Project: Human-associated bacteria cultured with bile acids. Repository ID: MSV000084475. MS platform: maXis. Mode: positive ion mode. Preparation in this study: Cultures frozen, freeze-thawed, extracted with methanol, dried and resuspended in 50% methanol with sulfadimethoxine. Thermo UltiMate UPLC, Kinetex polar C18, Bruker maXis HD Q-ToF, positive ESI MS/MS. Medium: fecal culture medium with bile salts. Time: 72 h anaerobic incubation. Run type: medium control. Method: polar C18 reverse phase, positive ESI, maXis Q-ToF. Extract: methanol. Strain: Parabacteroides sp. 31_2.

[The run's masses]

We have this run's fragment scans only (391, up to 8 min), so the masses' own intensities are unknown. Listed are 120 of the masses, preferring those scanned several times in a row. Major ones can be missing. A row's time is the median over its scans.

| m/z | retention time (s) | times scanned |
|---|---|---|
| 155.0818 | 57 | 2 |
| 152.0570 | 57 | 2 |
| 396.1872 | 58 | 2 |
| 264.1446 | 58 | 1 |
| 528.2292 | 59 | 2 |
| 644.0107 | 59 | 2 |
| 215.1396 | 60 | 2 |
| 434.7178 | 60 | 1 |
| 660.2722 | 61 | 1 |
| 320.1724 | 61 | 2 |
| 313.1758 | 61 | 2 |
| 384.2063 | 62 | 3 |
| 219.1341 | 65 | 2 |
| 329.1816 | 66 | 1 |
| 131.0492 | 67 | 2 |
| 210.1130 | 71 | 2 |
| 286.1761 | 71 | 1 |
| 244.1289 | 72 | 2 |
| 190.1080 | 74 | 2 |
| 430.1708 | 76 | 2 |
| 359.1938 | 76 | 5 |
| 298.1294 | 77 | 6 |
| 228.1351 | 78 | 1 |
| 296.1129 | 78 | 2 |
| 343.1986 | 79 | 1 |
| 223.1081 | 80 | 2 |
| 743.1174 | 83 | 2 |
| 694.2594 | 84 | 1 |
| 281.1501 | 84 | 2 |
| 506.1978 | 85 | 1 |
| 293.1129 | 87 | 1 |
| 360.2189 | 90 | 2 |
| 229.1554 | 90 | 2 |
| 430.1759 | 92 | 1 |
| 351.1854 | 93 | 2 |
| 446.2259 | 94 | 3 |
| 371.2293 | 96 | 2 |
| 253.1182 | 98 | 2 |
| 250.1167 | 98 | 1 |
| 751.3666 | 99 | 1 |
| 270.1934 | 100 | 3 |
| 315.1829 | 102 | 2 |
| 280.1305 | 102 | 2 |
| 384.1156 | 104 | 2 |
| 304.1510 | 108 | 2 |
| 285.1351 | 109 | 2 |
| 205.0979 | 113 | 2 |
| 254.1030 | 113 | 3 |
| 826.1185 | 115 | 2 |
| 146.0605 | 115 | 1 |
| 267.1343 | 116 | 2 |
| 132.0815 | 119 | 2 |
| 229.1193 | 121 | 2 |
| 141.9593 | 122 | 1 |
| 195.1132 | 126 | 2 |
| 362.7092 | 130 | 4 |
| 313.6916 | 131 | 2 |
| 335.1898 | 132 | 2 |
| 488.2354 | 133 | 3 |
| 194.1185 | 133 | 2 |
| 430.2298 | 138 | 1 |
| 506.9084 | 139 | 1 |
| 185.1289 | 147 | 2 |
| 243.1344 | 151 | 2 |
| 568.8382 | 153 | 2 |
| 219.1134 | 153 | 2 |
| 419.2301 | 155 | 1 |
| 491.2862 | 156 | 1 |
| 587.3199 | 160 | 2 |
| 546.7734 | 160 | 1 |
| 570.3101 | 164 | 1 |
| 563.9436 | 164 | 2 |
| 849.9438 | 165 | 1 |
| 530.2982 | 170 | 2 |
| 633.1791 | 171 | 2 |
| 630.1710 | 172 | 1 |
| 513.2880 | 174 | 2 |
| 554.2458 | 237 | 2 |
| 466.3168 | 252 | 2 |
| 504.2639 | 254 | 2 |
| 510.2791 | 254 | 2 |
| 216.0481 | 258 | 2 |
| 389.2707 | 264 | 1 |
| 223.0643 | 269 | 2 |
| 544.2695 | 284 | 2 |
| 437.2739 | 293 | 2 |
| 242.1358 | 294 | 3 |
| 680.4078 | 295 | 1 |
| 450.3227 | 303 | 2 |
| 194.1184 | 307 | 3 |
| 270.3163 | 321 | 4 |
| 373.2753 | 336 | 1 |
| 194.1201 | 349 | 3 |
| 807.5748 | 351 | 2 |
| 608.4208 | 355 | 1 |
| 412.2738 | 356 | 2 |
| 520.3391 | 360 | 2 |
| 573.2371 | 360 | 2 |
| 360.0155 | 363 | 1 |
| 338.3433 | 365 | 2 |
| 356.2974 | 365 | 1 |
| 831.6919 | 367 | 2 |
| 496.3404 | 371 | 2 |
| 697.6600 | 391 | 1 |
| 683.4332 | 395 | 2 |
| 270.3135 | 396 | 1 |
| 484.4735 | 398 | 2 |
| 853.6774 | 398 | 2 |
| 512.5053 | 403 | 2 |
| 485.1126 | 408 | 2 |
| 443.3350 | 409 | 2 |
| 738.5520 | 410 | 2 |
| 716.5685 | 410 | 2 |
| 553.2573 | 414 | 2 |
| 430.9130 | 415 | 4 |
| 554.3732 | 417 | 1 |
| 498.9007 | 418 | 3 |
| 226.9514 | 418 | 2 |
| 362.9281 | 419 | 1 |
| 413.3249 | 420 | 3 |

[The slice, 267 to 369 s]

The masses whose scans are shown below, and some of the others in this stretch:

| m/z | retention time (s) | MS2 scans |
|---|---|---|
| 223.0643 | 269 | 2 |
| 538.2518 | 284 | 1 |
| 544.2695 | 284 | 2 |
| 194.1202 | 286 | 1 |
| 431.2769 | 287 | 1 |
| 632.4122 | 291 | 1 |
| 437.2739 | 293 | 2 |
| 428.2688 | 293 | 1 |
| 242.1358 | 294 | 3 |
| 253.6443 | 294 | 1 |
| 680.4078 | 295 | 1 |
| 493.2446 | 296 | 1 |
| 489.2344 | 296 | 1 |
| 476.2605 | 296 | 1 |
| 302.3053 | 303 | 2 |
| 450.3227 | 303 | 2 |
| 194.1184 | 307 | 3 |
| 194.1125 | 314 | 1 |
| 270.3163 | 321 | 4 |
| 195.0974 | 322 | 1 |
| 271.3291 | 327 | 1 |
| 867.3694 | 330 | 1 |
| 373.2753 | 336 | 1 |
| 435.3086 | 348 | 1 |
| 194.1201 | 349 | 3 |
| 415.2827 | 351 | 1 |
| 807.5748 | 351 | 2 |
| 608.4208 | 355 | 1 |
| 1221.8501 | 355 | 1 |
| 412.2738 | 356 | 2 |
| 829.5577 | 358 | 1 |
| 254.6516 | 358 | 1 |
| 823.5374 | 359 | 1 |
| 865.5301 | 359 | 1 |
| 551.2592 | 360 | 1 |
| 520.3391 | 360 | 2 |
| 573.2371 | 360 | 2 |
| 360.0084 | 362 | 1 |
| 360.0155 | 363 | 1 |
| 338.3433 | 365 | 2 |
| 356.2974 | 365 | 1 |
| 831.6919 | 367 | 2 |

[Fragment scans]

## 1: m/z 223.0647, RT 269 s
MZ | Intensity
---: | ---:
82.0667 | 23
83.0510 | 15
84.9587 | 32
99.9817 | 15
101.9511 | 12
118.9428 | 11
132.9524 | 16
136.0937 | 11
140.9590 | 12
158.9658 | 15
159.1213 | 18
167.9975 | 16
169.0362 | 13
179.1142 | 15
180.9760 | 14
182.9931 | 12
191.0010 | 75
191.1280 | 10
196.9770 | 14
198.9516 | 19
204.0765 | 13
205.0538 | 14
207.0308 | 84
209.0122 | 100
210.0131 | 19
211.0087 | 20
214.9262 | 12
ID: Ion formula probably C9H19S3+. A better scan would help confirm this. Much of the strong signal is not assigned to this ion.

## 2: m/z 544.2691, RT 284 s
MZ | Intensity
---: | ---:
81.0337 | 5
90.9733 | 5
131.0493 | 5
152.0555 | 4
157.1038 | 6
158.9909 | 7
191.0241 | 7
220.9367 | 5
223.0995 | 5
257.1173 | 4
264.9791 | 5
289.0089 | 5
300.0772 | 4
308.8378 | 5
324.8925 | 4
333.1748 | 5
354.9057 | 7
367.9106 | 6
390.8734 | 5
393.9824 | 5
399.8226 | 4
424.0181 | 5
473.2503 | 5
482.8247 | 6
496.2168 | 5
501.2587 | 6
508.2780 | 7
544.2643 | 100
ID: Ion formula probably C31H39NNaO6+. A better scan would help confirm this.

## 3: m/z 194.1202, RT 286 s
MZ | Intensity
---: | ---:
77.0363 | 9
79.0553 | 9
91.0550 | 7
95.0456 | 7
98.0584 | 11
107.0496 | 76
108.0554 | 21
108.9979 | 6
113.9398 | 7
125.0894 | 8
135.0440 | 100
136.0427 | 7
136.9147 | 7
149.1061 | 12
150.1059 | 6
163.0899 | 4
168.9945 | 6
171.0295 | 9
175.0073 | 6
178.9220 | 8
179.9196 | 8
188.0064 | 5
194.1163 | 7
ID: Low-mass fragments fit 91.0550 C7H7+. No confident formula. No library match.

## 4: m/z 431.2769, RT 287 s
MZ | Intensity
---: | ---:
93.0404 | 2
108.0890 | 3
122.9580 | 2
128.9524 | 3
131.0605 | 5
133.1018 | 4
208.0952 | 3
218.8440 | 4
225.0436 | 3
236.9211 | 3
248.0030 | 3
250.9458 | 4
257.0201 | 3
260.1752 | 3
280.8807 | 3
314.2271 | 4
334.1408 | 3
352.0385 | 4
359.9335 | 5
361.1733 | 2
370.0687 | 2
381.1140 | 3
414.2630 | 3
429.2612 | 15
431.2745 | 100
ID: Composition C24H40NaO5+; not identified further. A better scan would help confirm this.

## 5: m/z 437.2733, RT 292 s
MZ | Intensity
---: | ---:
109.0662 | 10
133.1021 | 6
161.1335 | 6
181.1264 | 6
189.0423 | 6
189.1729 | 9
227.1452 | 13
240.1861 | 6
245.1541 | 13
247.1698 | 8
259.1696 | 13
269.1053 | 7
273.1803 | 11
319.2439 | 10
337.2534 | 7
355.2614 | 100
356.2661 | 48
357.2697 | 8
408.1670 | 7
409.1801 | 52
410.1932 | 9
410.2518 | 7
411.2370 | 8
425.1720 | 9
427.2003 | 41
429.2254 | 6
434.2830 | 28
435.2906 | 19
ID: Ion formula probably C25H41O4S+. A better scan would help confirm this. Much of the strong signal is not assigned to this ion.

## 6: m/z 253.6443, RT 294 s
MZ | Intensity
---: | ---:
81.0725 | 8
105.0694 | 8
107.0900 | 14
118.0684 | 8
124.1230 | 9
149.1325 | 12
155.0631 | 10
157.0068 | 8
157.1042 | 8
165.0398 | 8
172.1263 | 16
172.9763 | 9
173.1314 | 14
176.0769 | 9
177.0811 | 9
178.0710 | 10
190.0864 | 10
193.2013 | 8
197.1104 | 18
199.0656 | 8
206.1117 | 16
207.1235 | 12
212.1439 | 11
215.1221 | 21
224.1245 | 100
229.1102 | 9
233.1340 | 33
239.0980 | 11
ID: No confident formula. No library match.

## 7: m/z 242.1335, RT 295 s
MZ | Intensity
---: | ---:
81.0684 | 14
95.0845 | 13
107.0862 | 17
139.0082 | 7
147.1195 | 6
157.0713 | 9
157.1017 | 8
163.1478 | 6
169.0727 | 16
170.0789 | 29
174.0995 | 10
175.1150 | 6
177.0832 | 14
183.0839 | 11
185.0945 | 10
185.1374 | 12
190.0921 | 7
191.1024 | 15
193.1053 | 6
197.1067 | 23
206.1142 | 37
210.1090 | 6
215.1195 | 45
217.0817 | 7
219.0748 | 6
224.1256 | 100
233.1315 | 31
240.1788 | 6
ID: Low-mass fragments fit 163.1478 C12H19+, 107.0862 C8H11+. No confident formula. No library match.

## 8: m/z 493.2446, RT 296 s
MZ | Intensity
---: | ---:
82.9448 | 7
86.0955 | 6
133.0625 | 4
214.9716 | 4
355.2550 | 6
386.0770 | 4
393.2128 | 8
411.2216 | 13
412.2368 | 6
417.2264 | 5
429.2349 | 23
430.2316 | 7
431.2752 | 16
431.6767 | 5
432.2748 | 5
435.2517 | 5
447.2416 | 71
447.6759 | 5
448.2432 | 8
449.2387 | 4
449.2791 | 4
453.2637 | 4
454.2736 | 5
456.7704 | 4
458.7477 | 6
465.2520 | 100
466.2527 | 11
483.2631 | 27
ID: Ion formula probably C27H33N4O5+. A better scan would help confirm this.
Assigned peaks: 465.2520 C26H33N4O4+ (loss of CO); 447.2416 C26H31N4O3+ (loss of CH2O2); 393.2128 C19H29N4O5+ (loss of C8H4); 86.0955 C5H12N+

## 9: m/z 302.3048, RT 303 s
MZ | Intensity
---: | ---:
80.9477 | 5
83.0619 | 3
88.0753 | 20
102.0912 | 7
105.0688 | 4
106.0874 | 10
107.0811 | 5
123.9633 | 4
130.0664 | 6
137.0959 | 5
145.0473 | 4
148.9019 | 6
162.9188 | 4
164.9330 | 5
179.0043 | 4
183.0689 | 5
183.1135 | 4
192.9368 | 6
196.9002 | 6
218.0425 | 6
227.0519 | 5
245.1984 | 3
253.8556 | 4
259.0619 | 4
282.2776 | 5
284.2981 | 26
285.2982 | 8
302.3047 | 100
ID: Ion formula probably C18H40NO2+.

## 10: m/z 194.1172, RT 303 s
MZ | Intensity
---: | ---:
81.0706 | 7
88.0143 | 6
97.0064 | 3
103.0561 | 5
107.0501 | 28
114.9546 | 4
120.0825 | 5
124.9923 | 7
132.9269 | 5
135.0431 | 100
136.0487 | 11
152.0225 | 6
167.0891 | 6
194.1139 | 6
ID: Ion formula probably C11H16NO2+. A better scan would help confirm this.
Assigned peaks: 135.0431 C8H7O2+ (loss of C3H9N); 107.0501 C7H7O+ (loss of C4H9NO); 81.0706 C6H9+ (loss of C5H7NO2)

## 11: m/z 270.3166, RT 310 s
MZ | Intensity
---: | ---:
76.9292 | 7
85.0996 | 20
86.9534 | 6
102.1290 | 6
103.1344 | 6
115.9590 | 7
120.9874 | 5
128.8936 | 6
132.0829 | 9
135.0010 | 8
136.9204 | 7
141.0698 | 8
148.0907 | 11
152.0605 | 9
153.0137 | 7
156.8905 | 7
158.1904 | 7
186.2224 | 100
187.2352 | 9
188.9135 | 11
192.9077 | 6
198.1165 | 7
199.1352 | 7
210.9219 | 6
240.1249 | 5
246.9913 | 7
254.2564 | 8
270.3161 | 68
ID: Ion formula probably C18H40N+. Class: Organonitrogen compounds.
Assigned peaks: 270.3161 C18H40N+ (precursor); 186.2224 C12H28N+ (loss of C6H12); 158.1904 C10H24N+ (loss of C8H16)
Possible structures for C18H39N [M+H]+ (probability): N,N-dimethylhexadecan-1-amine, CCCCCCCCCCCCCCCCN(C)C: 0.10; not listed: 0.90

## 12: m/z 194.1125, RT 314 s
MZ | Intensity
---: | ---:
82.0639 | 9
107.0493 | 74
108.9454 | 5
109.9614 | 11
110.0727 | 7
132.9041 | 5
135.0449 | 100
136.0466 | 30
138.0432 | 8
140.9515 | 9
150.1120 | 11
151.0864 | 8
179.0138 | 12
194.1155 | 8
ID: Low-mass fragments fit 150.1120 C6H16NO3+. No confident formula. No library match.

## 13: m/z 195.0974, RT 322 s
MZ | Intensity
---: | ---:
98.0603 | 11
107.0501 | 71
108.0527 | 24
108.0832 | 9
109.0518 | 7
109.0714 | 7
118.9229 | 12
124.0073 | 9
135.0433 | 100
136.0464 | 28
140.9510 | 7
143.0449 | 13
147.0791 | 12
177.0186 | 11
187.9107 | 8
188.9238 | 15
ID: No confident formula. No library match.

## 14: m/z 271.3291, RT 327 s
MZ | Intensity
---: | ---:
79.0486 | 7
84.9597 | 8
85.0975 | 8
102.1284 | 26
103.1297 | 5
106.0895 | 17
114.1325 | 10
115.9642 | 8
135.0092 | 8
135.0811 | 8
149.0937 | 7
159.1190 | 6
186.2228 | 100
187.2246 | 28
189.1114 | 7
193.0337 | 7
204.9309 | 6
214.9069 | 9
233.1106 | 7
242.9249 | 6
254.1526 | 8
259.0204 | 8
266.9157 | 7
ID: No confident formula. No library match.

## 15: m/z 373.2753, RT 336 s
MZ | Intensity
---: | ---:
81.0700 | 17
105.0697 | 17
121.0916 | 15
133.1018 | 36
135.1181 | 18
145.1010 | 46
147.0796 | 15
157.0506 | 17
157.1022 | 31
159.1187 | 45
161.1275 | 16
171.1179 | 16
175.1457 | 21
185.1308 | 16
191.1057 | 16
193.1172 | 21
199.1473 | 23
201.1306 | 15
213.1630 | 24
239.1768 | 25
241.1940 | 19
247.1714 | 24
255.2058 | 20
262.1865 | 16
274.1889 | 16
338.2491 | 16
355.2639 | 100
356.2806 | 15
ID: Composition C24H37O3+; not identified further.

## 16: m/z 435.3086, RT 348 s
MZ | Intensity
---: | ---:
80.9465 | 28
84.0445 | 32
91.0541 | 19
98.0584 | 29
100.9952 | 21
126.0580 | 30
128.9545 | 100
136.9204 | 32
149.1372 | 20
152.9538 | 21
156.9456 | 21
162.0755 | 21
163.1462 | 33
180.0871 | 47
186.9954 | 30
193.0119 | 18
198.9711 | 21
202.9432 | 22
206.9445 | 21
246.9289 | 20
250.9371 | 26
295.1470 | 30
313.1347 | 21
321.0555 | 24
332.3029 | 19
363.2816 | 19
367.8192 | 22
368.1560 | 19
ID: Low-mass fragments fit 91.0541 C7H7+, 84.0445 C4H6NO+. Possible markers: 91.0541 (benzyl or tropylium), 84.0445 (glutamate or glutamine fragment). No confident formula. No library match.

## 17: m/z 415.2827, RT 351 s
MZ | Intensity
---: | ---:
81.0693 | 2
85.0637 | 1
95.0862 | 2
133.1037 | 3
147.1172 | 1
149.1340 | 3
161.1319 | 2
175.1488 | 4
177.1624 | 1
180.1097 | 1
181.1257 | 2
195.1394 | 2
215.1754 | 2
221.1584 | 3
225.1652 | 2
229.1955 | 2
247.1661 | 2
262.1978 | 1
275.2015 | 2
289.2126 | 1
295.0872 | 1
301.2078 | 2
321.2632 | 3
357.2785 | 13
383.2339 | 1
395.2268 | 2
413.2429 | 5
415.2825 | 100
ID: [M+Na]+ of C24H40O4; a weak lead is Deoxycholic acid, CC(CCC(=O)O)C1CCC2C3CCC4CC(O)CCC4(C)C3CC(O)C12C or something close to it.

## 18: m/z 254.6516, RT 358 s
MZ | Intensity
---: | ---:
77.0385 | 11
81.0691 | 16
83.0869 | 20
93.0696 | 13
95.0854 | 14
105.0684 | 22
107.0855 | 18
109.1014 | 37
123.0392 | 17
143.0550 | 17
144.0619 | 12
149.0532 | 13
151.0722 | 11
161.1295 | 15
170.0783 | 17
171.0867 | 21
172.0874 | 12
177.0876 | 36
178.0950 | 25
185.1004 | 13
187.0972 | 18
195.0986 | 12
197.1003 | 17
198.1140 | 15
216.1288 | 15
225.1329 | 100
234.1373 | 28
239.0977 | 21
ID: No confident formula. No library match.

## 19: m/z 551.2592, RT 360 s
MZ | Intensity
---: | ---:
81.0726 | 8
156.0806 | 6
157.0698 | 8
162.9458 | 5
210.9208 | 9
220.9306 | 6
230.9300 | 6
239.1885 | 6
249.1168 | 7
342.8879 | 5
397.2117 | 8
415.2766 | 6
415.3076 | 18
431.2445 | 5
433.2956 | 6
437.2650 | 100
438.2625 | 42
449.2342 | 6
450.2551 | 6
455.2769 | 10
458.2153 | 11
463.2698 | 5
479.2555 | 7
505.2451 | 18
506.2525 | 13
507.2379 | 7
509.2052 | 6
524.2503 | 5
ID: Ion formula probably C30H40NaO8+. A better scan would help confirm this.
Assigned peaks: 463.2698 C26H39O7+ (loss of C4HNaO); 449.2342 C28H33O5+; 438.2625 C24H38O7+•; 437.2650 C26H38NaO4+ (loss of C4H2O4); 431.2445 C25H35O6+ (loss of C5H5NaO2); 397.2117 C26H30NaO2+ (loss of C4H10O6)

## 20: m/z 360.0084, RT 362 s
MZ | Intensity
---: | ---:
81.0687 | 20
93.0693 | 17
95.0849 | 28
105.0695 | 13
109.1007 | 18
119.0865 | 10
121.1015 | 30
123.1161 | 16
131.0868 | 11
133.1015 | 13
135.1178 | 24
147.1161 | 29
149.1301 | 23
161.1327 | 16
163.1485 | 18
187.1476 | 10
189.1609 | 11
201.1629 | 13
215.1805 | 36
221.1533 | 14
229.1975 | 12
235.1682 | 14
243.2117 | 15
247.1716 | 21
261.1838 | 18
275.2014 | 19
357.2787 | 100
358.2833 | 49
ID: Low-mass fragments fit 147.1161 C11H15+, 133.1015 C10H13+, 123.1161 C9H15+, 121.1015 C9H13+, 119.0865 C9H11+, 109.1007 C8H13+, 105.0695 C8H9+, 95.0849 C7H11+, 93.0693 C7H9+. No confident formula. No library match.

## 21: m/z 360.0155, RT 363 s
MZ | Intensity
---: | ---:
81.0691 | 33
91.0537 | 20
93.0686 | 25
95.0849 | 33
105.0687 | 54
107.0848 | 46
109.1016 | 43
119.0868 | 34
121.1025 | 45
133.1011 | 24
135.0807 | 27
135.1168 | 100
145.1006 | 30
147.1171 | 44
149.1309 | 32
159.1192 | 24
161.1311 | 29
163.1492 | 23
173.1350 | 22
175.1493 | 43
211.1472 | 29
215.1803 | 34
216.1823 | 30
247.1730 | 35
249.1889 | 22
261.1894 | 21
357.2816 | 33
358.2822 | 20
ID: Low-mass fragments fit 147.1171 C11H15+, 145.1006 C11H13+, 135.1168 C10H15+, 135.0807 C9H11O+, 133.1011 C10H13+, 109.1016 C8H13+, 107.0848 C8H11+, 95.0849 C7H11+, 91.0537 C7H7+, 81.0691 C6H9+. Possible markers: 91.0537 (benzyl or tropylium). No confident formula. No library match.

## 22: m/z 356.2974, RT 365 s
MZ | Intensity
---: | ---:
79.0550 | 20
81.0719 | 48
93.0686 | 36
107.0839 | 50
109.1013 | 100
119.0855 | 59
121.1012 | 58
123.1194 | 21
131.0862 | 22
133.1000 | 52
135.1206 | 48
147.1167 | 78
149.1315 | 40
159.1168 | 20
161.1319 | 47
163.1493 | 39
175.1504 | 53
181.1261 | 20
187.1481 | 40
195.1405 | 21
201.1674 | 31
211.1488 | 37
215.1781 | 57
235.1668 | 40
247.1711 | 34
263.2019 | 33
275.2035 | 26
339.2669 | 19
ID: Ion formula probably C24H38NO+. A better scan would help confirm this.

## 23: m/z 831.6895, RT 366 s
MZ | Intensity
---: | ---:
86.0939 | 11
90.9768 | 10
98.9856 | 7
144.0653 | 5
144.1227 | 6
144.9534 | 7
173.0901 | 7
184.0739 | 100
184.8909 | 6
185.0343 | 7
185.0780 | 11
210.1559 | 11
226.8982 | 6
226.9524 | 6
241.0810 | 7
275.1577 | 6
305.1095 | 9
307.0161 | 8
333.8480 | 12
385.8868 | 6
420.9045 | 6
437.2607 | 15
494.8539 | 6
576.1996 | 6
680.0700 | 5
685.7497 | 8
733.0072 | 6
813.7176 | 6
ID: Ion formula probably C47H96N2O7P+. A better scan would help confirm this.
Assigned peaks: 184.0739 C5H15NO4P+; 144.0653 C6H10NO3+

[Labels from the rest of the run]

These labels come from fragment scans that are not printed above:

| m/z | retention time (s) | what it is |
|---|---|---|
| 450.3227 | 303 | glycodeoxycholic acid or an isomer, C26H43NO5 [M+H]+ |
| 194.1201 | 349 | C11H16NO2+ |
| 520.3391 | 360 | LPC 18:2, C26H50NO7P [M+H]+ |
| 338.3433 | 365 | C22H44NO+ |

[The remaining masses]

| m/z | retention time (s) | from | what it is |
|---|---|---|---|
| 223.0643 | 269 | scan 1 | tentatively C9H19S3+ (the spectrum may be mixed) |
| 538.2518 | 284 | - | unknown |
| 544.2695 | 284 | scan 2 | tentatively C31H39NNaO6+ |
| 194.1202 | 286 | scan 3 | unknown |
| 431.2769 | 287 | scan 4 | probably C24H40NaO5+ |
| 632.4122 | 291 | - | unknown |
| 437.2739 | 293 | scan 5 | tentatively C25H41O4S+ (the spectrum may be mixed) |
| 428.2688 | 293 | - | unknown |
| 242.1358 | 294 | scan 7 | unknown |
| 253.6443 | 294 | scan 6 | unknown |
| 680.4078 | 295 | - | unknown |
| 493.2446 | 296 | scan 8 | tentatively C27H33N4O5+ |
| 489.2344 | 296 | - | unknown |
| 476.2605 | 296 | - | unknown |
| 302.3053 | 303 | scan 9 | tentatively C18H40NO2+ |
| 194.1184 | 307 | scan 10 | tentatively C11H16NO2+ |
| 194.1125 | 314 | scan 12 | unknown |
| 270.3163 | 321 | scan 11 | tentatively C18H40N+ |
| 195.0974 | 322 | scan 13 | unknown |
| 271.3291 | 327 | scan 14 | unknown |
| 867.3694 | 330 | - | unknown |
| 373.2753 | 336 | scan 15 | probably C24H37O3+ |
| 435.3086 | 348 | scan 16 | unknown |
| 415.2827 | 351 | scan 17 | tentatively Deoxycholic acid or an isomer, C24H40O4 [M+Na]+ |
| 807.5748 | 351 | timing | probably [2M+Na]+ of the molecule that gives 415.2827 (tentatively Deoxycholic acid or an isomer) |
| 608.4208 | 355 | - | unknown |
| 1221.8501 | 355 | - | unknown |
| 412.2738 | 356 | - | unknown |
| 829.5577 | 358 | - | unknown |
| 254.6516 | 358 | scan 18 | unknown |
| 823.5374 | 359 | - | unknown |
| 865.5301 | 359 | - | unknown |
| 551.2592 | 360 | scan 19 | tentatively C30H40NaO8+ |
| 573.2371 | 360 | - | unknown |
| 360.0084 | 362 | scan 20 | unknown |
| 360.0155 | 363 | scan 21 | unknown |
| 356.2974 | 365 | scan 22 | tentatively C24H38NO+ |
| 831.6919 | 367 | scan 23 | tentatively C47H96N2O7P+ |

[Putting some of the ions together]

- At 351 s, 2 masses probably come from one molecule, tentatively Deoxycholic acid or an isomer (C24H40O4): 415.2827 [M+Na]+ and 807.5748 [2M+Na]+.